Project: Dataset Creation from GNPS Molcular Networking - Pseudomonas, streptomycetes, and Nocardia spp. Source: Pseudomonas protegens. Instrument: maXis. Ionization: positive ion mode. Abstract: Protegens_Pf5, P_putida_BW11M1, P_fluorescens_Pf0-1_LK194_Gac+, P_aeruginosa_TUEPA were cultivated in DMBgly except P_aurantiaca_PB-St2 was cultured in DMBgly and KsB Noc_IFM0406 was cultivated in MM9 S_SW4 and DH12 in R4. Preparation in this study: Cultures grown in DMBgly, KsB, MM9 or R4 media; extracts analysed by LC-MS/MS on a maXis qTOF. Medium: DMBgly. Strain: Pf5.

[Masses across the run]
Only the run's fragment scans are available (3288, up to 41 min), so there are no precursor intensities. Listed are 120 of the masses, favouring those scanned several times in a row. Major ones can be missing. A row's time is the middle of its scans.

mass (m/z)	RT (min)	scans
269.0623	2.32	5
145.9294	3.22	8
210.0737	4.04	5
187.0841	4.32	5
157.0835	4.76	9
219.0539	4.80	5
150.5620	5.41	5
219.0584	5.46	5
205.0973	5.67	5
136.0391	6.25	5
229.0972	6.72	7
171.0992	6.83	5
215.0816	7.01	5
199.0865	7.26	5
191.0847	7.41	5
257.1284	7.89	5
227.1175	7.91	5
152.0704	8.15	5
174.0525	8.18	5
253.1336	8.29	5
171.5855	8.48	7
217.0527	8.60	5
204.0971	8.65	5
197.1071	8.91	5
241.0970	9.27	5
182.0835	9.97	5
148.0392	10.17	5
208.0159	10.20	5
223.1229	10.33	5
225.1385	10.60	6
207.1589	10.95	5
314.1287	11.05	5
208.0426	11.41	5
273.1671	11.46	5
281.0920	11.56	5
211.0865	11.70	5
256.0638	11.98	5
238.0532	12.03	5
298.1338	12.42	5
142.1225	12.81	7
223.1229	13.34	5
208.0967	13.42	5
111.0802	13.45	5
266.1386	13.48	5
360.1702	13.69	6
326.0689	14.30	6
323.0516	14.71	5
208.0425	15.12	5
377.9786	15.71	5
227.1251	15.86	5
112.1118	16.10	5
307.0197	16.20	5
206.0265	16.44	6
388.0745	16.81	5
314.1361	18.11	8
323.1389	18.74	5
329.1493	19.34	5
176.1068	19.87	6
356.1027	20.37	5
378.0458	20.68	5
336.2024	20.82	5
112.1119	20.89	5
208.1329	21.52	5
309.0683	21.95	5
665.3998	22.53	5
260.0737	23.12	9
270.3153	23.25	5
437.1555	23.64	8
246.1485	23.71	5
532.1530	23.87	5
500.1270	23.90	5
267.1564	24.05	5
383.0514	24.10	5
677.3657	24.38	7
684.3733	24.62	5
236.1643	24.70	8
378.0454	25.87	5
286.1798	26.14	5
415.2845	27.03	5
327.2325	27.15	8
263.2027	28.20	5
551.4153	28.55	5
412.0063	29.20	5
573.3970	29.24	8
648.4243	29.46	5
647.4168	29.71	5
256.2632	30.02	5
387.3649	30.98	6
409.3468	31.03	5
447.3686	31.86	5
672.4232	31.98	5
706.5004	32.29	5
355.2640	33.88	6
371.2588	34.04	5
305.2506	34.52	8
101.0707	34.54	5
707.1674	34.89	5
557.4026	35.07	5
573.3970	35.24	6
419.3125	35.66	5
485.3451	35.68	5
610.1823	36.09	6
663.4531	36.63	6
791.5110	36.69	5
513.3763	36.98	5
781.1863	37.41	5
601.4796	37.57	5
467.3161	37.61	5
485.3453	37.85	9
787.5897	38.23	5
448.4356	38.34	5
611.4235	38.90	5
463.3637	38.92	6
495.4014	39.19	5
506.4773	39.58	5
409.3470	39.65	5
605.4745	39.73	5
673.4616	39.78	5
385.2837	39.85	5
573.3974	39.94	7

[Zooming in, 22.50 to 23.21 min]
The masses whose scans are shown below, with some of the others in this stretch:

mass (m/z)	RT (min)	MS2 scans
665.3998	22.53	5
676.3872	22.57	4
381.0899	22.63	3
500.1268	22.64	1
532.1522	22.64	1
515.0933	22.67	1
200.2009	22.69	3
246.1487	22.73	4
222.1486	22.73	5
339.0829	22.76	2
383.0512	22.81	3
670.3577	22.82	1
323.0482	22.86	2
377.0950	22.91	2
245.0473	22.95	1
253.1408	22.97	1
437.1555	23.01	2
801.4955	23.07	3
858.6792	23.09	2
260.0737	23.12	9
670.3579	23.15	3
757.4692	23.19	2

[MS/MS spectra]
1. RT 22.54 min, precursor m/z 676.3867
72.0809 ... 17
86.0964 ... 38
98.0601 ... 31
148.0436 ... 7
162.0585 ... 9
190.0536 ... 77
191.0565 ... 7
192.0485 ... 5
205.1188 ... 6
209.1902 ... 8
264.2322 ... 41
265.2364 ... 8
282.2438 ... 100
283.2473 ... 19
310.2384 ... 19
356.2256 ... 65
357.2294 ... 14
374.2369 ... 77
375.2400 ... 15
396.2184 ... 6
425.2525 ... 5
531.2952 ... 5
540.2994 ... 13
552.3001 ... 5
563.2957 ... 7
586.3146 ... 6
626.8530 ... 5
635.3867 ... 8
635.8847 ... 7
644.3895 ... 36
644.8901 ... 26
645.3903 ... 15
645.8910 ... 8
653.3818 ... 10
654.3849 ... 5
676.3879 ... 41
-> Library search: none. No formula scored well. By mass alone: 98.0601 C5H8NO+, 86.0964 C5H12N+, 72.0809 C4H10N+. Often a marker: 86.0964 (leucine or isoleucine immonium); isomers are possible.

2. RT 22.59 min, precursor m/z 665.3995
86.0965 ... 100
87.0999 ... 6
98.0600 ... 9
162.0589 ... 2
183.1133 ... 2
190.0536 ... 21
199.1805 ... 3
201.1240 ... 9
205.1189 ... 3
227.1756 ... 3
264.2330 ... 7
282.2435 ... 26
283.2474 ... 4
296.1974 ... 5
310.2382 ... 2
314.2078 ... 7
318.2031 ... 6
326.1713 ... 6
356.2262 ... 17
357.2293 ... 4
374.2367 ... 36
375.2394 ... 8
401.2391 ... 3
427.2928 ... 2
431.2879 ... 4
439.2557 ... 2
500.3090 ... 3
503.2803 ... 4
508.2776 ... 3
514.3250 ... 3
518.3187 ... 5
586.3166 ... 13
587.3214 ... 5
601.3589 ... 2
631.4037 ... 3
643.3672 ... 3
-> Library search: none. No formula scored well. By mass alone: 98.0600 C5H8NO+, 86.0965 C5H12N+. Often a marker: 86.0965 (leucine or isoleucine immonium); isomers are possible.

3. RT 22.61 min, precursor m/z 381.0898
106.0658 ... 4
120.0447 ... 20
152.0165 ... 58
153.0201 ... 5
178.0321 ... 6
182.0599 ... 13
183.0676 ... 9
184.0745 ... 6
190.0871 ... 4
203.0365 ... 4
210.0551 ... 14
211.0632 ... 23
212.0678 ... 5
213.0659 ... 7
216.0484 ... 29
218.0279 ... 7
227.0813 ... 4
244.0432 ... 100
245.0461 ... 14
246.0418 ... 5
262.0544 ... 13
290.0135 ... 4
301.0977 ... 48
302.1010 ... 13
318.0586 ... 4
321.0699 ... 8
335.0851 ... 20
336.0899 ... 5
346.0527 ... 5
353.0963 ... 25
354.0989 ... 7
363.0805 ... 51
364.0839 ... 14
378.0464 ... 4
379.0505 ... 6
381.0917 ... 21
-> Ion C20H17N2O4S+, likely [M+H]+ of C20H16N2O4S; structure open. Confidence 0.85.
Assigned peaks: 120.0447 C7H6NO+; 152.0165 C7H6NOS+; 178.0321 C9H8NOS+; 182.0599 C12H8NO+; 210.0551 C13H8NO2+; 211.0632 C13H9NO2+•; 216.0484 C12H10NOS+; 218.0279 C11H8NO2S+; 244.0432 C13H10NO2S+; 262.0544 C13H12NO3S+; 301.0977 C19H13N2O2+ (loss of CH4O2S); 321.0699 C18H13N2O2S+ (loss of C2H4O2); 335.0851 C19H15N2O2S+ (loss of CH2O2); 346.0527 C20H12NO3S+ (loss of H2O + NH3); 353.0963 C19H17N2O3S+ (loss of CO); 363.0805 C20H15N2O3S+ (loss of H2O); 381.0917 precursor

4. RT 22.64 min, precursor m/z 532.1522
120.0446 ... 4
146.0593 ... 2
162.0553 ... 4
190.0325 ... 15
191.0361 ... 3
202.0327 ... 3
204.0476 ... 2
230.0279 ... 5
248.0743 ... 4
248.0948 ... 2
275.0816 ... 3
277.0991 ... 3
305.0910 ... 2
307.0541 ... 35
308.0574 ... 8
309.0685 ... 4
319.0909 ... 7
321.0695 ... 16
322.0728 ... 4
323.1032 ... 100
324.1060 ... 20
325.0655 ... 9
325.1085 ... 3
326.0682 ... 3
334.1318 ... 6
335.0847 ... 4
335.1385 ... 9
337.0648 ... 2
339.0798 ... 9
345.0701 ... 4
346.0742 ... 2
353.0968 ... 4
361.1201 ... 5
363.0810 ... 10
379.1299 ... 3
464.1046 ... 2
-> Ion C28H26N3O6S+, likely [M+H]+ of C28H25N3O6S; structure open. Confidence 0.78.
Assigned peaks: 162.0553 C9H8NO2+; 190.0325 C10H8NOS+; 230.0279 C12H8NO2S+; 248.0743 C13H14NO2S+; 319.0909 C19H15N2OS+; 323.1032 C18H15N2O4+; 335.0847 C19H15N2O2S+; 335.1385 C20H19N2O3+; 361.1201 C21H17N2O4+; 363.0810 C20H15N2O3S+

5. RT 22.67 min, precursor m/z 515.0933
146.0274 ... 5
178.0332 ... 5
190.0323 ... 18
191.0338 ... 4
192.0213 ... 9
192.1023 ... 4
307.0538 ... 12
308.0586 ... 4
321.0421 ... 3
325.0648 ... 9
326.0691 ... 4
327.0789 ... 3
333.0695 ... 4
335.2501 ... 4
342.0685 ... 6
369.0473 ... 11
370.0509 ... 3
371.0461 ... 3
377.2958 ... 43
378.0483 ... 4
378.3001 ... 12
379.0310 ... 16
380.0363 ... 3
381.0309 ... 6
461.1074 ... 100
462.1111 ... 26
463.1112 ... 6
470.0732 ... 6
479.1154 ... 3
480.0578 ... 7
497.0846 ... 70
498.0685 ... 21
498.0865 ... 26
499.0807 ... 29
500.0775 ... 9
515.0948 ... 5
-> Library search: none. No formula scored well. Neutral losses: NH3 to 498.0685, H2O to 497.0846.

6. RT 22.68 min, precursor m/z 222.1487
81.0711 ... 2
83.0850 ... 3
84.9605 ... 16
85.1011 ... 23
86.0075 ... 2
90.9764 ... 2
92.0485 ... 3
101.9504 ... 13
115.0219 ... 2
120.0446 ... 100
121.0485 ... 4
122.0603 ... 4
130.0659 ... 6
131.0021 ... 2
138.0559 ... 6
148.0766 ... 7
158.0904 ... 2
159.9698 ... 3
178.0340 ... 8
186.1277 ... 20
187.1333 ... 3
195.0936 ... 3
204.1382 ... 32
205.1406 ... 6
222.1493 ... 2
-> Composition C13H20NO2+; not identified further. Confidence 1.00. Class: Benzene and substituted derivatives.
Assigned peaks: 85.1011 C6H13+; 120.0446 C7H6NO+; 122.0603 C7H8NO+; 138.0559 C7H8NO2+ (loss of C6H12); 148.0766 C9H10NO+ (loss of C4H10O); 186.1277 C13H16N+ (loss of 2 H2O); 204.1382 C13H18NO+ (loss of H2O); 222.1493 precursor

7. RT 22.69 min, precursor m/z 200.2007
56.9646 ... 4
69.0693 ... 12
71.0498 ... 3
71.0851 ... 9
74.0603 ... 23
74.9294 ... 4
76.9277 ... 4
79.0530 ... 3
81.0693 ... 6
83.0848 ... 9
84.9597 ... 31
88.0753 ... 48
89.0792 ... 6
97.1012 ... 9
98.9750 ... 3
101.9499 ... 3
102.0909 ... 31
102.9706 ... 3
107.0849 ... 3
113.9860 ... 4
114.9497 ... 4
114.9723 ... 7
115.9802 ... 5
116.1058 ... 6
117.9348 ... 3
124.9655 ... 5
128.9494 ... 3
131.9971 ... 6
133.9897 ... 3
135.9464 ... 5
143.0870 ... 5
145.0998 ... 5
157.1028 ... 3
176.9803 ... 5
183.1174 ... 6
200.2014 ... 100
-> Ion C12H26NO+, likely [M+H]+ of C12H25NO; structure open. Confidence 0.92.
Ranked candidates for C12H25NO [M+H]+: Dodecanamide, CCCCCCCCCCCC(N)=O: 0.50; something else: 0.50
Assigned peaks: 69.0693 C5H9+; 71.0498 C4H7O+; 71.0851 C5H11+; 74.0603 C3H8NO+; 81.0693 C6H9+; 83.0848 C6H11+; 88.0753 C4H10NO+; 97.1012 C7H13+; 102.0909 C5H12NO+ (loss of C7H14); 107.0849 C8H11+; 200.2014 precursor

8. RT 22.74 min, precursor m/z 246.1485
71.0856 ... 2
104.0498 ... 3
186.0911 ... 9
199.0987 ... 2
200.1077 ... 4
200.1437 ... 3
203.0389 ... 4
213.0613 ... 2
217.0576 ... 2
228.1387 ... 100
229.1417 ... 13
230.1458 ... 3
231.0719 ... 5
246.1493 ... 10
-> Ion C15H20NO2+, likely [M+H]+ of C15H19NO2; structure open. Confidence 0.87.
Assigned peaks: 186.0911 C12H12NO+ (loss of C3H8O); 228.1387 C15H18NO+ (loss of H2O); 246.1493 precursor

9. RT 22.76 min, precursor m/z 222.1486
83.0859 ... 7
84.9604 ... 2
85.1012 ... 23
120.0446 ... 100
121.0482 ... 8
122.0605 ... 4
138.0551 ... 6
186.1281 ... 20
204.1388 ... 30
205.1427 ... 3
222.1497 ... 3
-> Composition C13H20NO2+; not identified further. Confidence 1.00. Class: Benzene and substituted derivatives.
Assigned peaks: 83.0859 C6H11+; 85.1012 C6H13+; 120.0446 C7H6NO+; 138.0551 C7H8NO2+ (loss of C6H12); 186.1281 C13H16N+ (loss of 2 H2O); 204.1388 C13H18NO+ (loss of H2O); 222.1497 precursor

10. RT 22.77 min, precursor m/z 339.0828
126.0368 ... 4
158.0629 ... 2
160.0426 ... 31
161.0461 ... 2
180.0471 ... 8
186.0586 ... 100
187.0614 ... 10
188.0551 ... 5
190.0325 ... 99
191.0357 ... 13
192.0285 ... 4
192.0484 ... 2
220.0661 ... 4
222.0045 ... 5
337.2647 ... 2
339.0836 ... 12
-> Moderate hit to Pyochelin Methyl Ester, C1(C2CSC(c3ccccc3O)=N2)SCC(C(=O)OC)N1C; C15H18N2O3S2 as [M+H]+. The formula is firmer than the structure.
Assigned peaks: 126.0368 C6H8NS+; 158.0629 C7H12NOS+; 160.0426 C6H10NO2S+; 180.0471 C9H10NOS+; 186.0586 C8H12NO2S+; 190.0325 C10H8NOS+; 222.0045 C10H8NOS2+; 339.0836 precursor

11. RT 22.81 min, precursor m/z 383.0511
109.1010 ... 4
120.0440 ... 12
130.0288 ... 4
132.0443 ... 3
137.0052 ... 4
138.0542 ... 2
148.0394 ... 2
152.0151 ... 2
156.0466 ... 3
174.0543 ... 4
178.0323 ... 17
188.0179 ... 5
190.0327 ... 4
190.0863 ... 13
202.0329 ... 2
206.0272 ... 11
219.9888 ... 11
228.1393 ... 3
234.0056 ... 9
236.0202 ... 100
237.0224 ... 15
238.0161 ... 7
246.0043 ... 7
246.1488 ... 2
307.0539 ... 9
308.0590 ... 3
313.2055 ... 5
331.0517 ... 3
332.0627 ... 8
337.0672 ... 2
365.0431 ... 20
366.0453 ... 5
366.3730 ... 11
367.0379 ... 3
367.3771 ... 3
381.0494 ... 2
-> Ion C19H15N2O3S2+, likely [M+H]+ of C19H14N2O3S2; structure open. Confidence 0.96.
Assigned peaks: 120.0440 C7H6NO+; 178.0323 C9H8NOS+; 190.0327 C10H8NOS+; 206.0272 C10H8NO2S+; 219.9888 C10H6NOS2+; 236.0202 C11H10NOS2+; 246.0043 C12H8NOS2+; 307.0539 C17H11N2O2S+ (loss of C2H4OS); 365.0431 C19H13N2O2S2+ (loss of H2O)

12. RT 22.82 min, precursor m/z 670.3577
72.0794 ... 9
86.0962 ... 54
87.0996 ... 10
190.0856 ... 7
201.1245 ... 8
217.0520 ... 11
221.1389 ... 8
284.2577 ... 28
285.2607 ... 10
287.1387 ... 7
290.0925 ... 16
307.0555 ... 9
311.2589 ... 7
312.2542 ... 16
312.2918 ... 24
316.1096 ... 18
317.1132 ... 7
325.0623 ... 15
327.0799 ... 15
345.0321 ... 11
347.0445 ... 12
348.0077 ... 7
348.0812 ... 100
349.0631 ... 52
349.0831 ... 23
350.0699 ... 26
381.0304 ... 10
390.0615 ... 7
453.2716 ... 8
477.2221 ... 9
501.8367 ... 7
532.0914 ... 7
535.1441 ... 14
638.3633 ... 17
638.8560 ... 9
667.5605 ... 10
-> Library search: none. Ranked ion formulas (unconfirmed): C32H57NNaO10S+, score 0.19. By mass alone: 86.0962 C5H12N+. Often a marker: 86.0962 (leucine or isoleucine immonium); isomers are possible.

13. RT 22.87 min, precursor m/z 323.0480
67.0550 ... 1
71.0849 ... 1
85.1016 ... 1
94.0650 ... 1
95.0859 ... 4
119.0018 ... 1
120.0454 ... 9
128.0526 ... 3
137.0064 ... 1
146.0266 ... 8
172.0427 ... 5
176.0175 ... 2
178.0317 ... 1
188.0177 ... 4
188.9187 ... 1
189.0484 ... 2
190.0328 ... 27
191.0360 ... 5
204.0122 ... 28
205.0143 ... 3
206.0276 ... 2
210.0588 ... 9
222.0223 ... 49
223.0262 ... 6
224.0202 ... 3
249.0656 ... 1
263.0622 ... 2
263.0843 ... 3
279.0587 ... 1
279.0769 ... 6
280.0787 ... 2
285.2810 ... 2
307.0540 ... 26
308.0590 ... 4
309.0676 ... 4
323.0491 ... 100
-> Ion C17H11N2O3S+, likely [M+H]+ of C17H10N2O3S; structure open.

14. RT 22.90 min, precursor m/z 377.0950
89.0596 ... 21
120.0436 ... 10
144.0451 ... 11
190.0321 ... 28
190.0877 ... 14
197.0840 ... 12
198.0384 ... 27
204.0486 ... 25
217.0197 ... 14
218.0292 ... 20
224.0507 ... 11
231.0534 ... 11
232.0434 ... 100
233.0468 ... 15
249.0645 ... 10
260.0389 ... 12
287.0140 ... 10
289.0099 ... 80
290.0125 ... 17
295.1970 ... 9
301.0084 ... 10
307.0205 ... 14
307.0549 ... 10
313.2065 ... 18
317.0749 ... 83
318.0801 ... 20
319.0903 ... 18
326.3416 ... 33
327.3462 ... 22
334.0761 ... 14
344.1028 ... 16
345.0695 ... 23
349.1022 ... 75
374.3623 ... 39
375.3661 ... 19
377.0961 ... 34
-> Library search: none. No formula scored well. Neutral losses: CO to 349.1022, CH4O to 345.0695, C2H4O2 to 317.0749. By mass alone: 89.0596 C4H9O2+. Often a marker: 89.0596 (polyethylene glycol unit); isomers are possible.

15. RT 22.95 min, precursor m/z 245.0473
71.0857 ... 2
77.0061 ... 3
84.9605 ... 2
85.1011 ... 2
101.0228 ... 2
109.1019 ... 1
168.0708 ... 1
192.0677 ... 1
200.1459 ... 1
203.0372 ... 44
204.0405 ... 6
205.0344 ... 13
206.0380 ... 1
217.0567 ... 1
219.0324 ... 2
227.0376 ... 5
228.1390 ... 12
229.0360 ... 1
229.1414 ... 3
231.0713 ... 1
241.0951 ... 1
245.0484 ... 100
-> Ion C13H10ClN2O+, likely [M+H]+ of C13H9ClN2O; structure open. Confidence 0.99.
Ranked candidates for C13H9ClN2O [M+H]+: CC(=O)c1nccc2c1[nH]c1ccc(Cl)cc12 (in silico): 0.05; 1-(7-chloro-9H-pyrido[3,4-b]indol-1-yl)ethanone, CC(=O)c1nccc2c1[nH]c1cc(Cl)ccc12: 0.04; CC(=O)c1nccc2c1[nH]c1c(Cl)cccc12 (in silico): 0.03; something else: 0.88
Assigned peaks: 203.0372 C11H8ClN2+ (loss of C2H2O); 219.0324 C11H8ClN2O+ (loss of C2H2); 227.0376 C13H8ClN2+ (loss of H2O); 245.0484 precursor

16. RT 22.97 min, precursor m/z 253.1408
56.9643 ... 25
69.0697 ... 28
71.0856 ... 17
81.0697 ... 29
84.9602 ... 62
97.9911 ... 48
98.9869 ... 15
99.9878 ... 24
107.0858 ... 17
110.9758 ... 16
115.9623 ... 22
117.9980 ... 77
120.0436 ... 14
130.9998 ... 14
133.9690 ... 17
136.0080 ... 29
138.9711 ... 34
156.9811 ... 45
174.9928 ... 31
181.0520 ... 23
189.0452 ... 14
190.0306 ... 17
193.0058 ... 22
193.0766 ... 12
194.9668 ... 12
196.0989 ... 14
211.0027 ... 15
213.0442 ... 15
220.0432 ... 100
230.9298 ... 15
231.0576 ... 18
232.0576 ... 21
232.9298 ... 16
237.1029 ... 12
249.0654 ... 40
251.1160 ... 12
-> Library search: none. No formula scored well. By mass alone: 81.0697 C6H9+, 71.0856 C5H11+, 69.0697 C5H9+.

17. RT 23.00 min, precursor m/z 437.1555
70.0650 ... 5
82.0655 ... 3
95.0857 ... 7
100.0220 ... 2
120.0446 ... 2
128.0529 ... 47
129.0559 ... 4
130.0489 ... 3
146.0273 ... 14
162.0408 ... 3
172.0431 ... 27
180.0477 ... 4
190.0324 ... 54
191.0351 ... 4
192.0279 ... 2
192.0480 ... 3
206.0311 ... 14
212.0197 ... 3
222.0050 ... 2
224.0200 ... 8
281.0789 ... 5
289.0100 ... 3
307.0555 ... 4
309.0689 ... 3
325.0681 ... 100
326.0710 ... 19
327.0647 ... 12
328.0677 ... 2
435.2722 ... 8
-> Ion C21H29N2O4S2+, likely [M+H]+ of C21H28N2O4S2; structure open. Confidence 0.96. Class: Carboxylic acids and derivatives.
Assigned peaks: 70.0650 C4H8N+; 95.0857 C7H11+; 128.0529 C6H10NS+; 146.0273 C5H8NO2S+; 172.0431 C7H10NO2S+; 180.0477 C9H10NOS+; 190.0324 C10H8NOS+; 206.0311 C7H12NO2S2+; 224.0200 C10H10NOS2+; 281.0789 C13H17N2OS2+; 325.0681 C14H17N2O3S2+

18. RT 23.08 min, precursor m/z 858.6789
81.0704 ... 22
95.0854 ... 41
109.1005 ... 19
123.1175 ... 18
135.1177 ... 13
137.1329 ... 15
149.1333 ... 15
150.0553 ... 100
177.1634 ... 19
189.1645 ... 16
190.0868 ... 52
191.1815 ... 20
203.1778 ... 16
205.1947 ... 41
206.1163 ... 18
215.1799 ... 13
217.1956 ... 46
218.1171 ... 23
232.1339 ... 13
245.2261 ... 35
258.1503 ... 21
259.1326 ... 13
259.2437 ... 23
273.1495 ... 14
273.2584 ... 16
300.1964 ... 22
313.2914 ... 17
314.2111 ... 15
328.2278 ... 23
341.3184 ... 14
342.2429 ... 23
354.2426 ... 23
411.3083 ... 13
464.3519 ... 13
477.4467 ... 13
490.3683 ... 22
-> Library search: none. No formula scored well. By mass alone: 149.1333 C11H17+, 137.1329 C10H17+, 135.1177 C10H15+, 123.1175 C9H15+, 95.0854 C7H11+, 81.0704 C6H9+.

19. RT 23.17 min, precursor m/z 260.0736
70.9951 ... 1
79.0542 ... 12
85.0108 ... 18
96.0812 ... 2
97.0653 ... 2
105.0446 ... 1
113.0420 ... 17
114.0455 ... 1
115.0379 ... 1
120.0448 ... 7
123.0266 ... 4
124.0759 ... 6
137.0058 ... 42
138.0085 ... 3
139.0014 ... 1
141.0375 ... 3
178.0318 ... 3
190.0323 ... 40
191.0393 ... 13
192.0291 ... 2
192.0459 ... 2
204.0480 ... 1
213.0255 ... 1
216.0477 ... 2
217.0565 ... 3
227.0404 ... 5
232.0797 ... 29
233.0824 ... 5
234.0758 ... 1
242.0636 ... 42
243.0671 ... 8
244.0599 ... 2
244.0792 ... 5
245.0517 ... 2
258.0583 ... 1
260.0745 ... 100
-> Ion C14H14NO2S+, likely [M+H]+ of C14H13NO2S; structure open. Confidence 0.84.
Assigned peaks: 79.0542 C6H7+; 85.0108 C4H5S+; 96.0812 C6H10N+; 97.0653 C6H9O+; 113.0420 C6H9S+; 120.0448 C7H6NO+; 123.0266 C7H7S+; 124.0759 C7H10NO+; 137.0058 C7H5OS+; 141.0375 C7H9OS+; 178.0318 C9H8NOS+ (loss of C5H6O); 190.0323 C10H8NOS+ (loss of C4H6O); 191.0393 C10H9NOS+•; 227.0404 C13H9NOS+•; 232.0797 C13H14NOS+ (loss of CO); 242.0636 C14H12NOS+ (loss of H2O); 260.0745 precursor

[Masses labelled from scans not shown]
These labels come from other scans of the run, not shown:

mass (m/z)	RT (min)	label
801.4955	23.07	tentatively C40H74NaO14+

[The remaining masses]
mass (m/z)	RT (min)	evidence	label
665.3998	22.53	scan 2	not assigned
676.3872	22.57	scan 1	not assigned
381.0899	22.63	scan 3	probably C20H16N2O4S [M+H]+
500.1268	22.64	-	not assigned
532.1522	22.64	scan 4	probably C28H25N3O6S [M+H]+
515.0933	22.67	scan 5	not assigned
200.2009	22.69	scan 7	probably C12H25NO [M+H]+
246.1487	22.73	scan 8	probably C15H19NO2 [M+H]+
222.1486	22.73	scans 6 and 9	C13H20NO2+
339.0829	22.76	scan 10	tentatively Pyochelin Methyl Ester or an isomer, C15H18N2O3S2 [M+H]+
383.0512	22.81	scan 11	probably C19H14N2O3S2 [M+H]+
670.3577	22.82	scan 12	not assigned
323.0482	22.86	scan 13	probably C17H10N2O3S [M+H]+
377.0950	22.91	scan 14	not assigned
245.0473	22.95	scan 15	probably C13H9ClN2O [M+H]+
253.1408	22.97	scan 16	not assigned
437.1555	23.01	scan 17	probably C21H28N2O4S2 [M+H]+
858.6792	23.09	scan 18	not assigned
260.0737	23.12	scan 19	probably C14H13NO2S [M+H]+
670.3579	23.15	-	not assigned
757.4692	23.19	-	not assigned